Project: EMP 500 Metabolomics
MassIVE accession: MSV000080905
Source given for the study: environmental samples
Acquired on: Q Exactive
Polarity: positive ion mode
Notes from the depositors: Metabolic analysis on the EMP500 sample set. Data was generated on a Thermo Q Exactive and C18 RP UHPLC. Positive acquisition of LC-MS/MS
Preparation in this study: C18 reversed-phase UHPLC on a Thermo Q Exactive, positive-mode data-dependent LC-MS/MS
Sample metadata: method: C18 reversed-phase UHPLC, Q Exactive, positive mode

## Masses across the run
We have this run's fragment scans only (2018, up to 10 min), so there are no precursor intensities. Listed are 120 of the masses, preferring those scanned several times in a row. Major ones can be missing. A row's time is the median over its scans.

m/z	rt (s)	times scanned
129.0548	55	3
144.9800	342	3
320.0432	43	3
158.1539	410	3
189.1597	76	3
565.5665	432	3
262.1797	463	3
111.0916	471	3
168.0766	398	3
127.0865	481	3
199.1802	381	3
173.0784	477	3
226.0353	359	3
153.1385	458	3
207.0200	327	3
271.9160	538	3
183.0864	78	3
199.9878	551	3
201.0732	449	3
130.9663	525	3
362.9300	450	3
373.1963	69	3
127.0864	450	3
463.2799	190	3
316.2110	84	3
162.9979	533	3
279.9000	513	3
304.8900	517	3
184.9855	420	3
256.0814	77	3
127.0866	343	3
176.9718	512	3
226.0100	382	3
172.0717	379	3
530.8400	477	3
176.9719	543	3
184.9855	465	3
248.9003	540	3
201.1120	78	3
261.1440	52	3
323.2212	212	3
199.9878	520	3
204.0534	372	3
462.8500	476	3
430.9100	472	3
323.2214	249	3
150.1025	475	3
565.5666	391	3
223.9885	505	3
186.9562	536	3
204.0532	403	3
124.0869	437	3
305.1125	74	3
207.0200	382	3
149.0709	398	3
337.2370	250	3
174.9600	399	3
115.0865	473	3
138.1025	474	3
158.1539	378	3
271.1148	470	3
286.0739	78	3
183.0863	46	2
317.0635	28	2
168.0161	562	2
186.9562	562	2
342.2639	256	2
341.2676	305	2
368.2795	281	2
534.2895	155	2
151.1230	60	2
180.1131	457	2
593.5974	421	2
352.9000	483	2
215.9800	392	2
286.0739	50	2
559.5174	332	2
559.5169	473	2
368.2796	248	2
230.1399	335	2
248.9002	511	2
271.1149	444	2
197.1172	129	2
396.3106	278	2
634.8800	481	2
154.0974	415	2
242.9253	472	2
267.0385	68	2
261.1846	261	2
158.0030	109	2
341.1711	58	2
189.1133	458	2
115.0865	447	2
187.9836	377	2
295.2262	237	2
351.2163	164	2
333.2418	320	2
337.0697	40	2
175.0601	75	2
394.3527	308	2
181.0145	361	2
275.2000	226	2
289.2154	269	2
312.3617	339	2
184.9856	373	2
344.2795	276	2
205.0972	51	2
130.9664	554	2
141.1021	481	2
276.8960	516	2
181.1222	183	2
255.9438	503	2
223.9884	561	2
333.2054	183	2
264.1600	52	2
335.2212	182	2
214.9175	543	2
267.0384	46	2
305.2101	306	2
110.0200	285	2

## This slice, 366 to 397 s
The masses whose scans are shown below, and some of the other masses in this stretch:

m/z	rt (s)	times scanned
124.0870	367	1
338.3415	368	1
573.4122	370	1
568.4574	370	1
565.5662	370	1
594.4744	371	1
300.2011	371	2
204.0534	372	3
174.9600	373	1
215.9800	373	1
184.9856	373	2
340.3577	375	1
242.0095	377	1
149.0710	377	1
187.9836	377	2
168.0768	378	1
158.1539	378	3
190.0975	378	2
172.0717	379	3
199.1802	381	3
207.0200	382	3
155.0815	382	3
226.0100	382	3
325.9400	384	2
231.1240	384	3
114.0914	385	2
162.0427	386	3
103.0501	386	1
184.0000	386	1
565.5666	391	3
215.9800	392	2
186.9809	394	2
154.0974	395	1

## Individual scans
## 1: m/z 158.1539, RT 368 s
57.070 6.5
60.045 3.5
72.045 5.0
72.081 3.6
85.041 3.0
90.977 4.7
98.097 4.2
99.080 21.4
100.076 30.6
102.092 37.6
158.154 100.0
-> Assigned product ions: 102.092 C5H12NO+, 100.076 C5H10NO+, 99.080 C6H11O+, 57.070 C4H9+. The ion is C9H20NO+.

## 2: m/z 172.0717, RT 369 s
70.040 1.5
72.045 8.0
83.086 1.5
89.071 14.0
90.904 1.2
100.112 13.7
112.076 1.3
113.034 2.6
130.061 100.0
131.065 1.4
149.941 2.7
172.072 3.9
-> Likely formula C6H9N3O3 ([M+H]+, ion C6H10N3O3+).
Structure candidates for C6H9N3O3 [M+H]+, most likely first: 0.11 1-[2-(nitromethylidene)imidazolidin-1-yl]ethanone, CC(=O)N1CCNC1=C[N+](=O)[O-]; 0.89 something else

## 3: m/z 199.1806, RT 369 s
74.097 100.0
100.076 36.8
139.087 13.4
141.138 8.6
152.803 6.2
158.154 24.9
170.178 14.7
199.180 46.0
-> Likely formula C11H22N2O ([M+H]+, ion C11H23N2O+).
Structure candidates for C11H22N2O [M+H]+, most likely first: 0.36 3-cyclohexyl-1,1-diethylurea, CCN(CC)C(=O)NC1CCCCC1; 0.64 something else

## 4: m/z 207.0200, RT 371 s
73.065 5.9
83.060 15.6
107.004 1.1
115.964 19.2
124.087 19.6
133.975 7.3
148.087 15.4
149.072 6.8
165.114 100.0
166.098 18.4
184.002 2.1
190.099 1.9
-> No formula scored well. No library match.

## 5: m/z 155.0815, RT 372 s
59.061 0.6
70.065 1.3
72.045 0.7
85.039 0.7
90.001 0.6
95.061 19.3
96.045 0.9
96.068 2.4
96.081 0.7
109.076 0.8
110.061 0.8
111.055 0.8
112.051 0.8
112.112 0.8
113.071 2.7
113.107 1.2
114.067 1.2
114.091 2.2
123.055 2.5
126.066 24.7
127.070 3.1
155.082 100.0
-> Precursor loses CH4O to 123.055, C2H2O to 113.071, C2H4O2 to 95.061. Likely formula C7H10N2O2 ([M+H]+, ion C7H11N2O2+).

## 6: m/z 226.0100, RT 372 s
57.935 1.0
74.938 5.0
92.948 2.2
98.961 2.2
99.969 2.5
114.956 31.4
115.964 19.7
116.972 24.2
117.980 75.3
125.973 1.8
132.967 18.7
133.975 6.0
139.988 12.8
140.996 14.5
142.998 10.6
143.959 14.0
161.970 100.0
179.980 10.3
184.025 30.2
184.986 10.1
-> Likely inorganic or metal-containing ion.

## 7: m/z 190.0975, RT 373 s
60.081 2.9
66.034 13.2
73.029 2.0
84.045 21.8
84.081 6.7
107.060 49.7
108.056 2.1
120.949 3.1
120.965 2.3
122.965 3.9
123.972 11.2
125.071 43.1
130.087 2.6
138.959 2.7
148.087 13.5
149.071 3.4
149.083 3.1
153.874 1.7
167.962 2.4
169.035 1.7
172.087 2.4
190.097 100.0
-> Likely formula C10H11N3O ([M+H]+, ion C10H12N3O+).
Structure candidates for C10H11N3O [M+H]+, most likely first: 0.20 Cc1cc(C)n2c(=O)cc(C)nc2n1 (in silico); 0.80 something else

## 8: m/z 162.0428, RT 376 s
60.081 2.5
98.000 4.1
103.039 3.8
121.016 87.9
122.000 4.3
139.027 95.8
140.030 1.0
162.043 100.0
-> Likely calcium adduct ion: CaC2H10N4O2+.

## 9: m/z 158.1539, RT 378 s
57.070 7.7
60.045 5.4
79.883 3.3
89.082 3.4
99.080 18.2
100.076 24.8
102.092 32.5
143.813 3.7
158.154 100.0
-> Likely formula C9H19NO ([M+H]+, ion C9H20NO+).
Structure candidates for C9H19NO [M+H]+, most likely first: 0.08 N,N-dibutylformamide, CCCCN(C=O)CCCC; 0.05 N-heptylacetamide, CCCCCCCNC(C)=O; 0.05 3-methyl-N-propylpentanamide, CCCNC(=O)CC(C)CC; 0.82 something else

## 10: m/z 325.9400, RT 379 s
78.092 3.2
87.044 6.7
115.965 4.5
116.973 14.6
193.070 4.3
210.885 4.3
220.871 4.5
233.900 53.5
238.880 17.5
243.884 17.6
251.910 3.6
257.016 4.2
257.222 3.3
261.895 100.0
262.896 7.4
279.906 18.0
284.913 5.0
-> Likely inorganic or metal-containing ion.

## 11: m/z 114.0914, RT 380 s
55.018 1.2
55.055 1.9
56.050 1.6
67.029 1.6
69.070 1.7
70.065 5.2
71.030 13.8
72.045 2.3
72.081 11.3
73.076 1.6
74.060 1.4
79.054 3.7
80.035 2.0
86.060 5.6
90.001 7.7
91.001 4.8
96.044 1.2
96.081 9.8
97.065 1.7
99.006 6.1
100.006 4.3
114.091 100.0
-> Precursor loses H2O to 96.081, C2H4 to 86.060, H2O + NH3 to 79.054, C2H2O to 72.081. Assigned product ions: 96.081 C6H10N+, 86.060 C4H8NO+, 72.081 C4H10N+. Likely formula C6H11NO ([M+H]+, ion C6H12NO+).
Structure candidates for C6H11NO [M+H]+, most likely first: 0.10 Caprolactam, OC1=NCCCCC1; 0.07 3-iminohexan-2-one, CCCC(=N)C(C)=O; 0.83 something else

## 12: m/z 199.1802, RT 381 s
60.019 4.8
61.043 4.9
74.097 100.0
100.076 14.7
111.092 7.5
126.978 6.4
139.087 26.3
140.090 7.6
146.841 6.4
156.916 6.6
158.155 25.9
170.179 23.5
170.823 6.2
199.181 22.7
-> Likely formula C11H22N2O ([M+H]+, ion C11H23N2O+). Class: Organic carbonic acids and derivatives. A better scan would help confirm this.
Structure candidates for C11H22N2O [M+H]+, most likely first: 0.31 3-cyclohexyl-1,1-diethylurea, CCN(CC)C(=O)NC1CCCCC1; 0.69 something else

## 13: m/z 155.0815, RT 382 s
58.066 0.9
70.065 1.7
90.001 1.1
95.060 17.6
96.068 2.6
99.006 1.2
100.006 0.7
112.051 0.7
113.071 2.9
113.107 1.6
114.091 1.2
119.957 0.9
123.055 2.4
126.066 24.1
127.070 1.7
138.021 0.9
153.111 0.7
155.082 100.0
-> Precursor loses C2H2O to 113.071, C2H4O2 to 95.060. Likely formula C7H10N2O2 ([M+H]+, ion C7H11N2O2+).

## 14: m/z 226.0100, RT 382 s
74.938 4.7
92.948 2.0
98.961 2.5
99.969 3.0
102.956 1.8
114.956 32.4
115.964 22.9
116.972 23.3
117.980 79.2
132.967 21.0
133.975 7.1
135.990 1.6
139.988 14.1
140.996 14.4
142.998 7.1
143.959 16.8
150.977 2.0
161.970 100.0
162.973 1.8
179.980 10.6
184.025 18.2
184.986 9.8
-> Likely inorganic or metal-containing ion.

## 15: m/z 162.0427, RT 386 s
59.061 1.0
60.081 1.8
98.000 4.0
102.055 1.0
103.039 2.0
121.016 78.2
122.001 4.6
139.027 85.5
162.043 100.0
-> Likely calcium adduct ion: CaC2H10N4O2+.

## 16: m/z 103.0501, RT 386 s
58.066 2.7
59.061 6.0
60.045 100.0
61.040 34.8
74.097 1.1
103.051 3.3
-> Precursor loses C2H2O to 61.040, HNCO to 60.045. Fragments: 60.045 C2H6NO+, 59.061 C2H7N2+. [M+H]+ of C3H6N2O2, probably Acetylurea, CC(=O)NC(N)=O.
Structure candidates for C3H6N2O2 [M+H]+, most likely first: 0.80 Acetylurea, CC(=O)NC(N)=O; 0.20 something else

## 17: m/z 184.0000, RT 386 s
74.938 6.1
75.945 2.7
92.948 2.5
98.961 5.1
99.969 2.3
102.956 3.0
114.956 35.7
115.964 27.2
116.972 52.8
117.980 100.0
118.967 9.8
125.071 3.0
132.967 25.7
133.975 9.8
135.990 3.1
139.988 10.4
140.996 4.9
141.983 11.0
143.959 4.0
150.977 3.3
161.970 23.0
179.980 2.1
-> Likely inorganic or metal-containing ion.

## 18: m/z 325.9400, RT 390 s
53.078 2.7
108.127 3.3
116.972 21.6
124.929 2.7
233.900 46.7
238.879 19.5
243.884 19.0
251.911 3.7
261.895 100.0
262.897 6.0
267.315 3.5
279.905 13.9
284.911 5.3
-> Likely inorganic or metal-containing ion.

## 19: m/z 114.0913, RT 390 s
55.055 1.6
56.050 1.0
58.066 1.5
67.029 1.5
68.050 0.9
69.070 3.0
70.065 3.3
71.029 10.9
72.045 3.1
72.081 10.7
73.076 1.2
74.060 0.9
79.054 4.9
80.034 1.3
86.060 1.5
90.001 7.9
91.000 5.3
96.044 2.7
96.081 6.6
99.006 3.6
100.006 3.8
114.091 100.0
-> Precursor loses H2O to 96.081, H2O + NH3 to 79.054, C2H2O to 72.081, C3H6 to 72.045. Likely formula C6H11NO ([M+H]+, ion C6H12NO+).

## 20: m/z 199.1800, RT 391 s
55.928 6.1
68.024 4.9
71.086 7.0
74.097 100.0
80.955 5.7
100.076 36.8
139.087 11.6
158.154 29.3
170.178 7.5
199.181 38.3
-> Assigned ions: 100.076 C5H10NO+, 74.097 C4H12N+. Likely formula C11H22N2O ([M+H]+, ion C11H23N2O+).
Structure candidates for C11H22N2O [M+H]+, most likely first: 0.36 3-cyclohexyl-1,1-diethylurea, CCN(CC)C(=O)NC1CCCCC1; 0.64 something else

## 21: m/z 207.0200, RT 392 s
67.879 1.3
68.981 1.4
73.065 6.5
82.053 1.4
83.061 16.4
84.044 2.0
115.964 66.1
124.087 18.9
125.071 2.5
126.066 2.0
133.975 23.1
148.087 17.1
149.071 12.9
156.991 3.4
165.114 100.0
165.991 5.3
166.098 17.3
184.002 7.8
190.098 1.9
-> No formula scored well. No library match.

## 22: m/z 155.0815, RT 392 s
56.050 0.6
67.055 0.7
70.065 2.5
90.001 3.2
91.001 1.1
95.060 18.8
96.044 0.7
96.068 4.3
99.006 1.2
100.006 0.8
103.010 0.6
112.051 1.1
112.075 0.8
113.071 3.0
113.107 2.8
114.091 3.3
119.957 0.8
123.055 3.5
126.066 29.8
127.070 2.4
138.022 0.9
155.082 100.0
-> Precursor loses CH4O to 123.055, C2H2O to 113.071, C2H4O2 to 95.060. Likely formula C7H10N2O2 ([M+H]+, ion C7H11N2O2+).

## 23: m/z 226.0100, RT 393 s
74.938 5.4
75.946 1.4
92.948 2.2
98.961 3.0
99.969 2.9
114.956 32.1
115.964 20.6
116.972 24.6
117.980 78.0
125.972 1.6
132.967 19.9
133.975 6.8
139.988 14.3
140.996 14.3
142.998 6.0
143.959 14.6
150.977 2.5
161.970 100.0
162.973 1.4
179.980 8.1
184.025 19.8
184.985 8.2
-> Likely inorganic or metal-containing ion.

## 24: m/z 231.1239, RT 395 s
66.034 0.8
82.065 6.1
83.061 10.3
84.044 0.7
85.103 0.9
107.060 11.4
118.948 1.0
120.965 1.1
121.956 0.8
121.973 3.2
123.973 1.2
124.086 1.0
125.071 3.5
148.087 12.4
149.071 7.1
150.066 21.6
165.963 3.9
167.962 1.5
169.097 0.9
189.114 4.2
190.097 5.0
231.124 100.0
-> Likely formula C12H14N4O ([M+H]+, ion C12H15N4O+).
Structure candidates for C12H14N4O [M+H]+, most likely first: 0.06 Cc1cc(-n2c(C)nc(C)cc2=O)nc(C)n1 (in silico); 0.04 Cc1cc(N2N=C(C3CC3)CC2=O)nc(C)n1; 0.90 something else

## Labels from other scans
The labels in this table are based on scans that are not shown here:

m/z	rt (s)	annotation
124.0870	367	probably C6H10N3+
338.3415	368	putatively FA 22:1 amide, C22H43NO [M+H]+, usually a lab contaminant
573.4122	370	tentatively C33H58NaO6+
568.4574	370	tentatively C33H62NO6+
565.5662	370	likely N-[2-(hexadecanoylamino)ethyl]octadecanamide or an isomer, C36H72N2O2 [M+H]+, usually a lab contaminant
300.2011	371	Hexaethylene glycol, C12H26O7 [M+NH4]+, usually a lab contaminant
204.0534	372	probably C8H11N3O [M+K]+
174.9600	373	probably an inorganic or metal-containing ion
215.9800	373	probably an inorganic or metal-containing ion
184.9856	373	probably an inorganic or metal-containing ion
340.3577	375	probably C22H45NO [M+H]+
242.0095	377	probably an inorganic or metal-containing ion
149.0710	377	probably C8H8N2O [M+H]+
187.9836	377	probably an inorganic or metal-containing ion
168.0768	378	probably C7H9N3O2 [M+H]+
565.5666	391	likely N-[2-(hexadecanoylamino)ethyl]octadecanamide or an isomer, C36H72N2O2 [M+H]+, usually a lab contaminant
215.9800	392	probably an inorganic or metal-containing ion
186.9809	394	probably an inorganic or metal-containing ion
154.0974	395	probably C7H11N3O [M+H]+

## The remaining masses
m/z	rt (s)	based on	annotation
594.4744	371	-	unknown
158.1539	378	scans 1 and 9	probably C9H19NO [M+H]+
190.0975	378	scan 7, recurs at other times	probably C10H11N3O [M+H]+ (perhaps background, or a peak's tail)
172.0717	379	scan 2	probably C6H9N3O3 [M+H]+
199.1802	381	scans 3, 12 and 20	probably C11H22N2O [M+H]+
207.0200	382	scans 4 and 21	unknown
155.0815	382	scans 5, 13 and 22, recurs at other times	probably C7H10N2O2 [M+H]+ (perhaps background, or a peak's tail)
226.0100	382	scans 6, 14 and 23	probably an inorganic or metal-containing ion
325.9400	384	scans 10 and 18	probably an inorganic or metal-containing ion
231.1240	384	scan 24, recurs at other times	probably C12H14N4O [M+H]+ (perhaps background, or a peak's tail)
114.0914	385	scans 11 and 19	probably C6H11NO [M+H]+
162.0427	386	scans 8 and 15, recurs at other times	probably a calcium adduct ion (perhaps background, or a peak's tail)
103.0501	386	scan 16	likely Acetylurea, C3H6N2O2 [M+H]+
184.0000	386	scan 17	probably an inorganic or metal-containing ion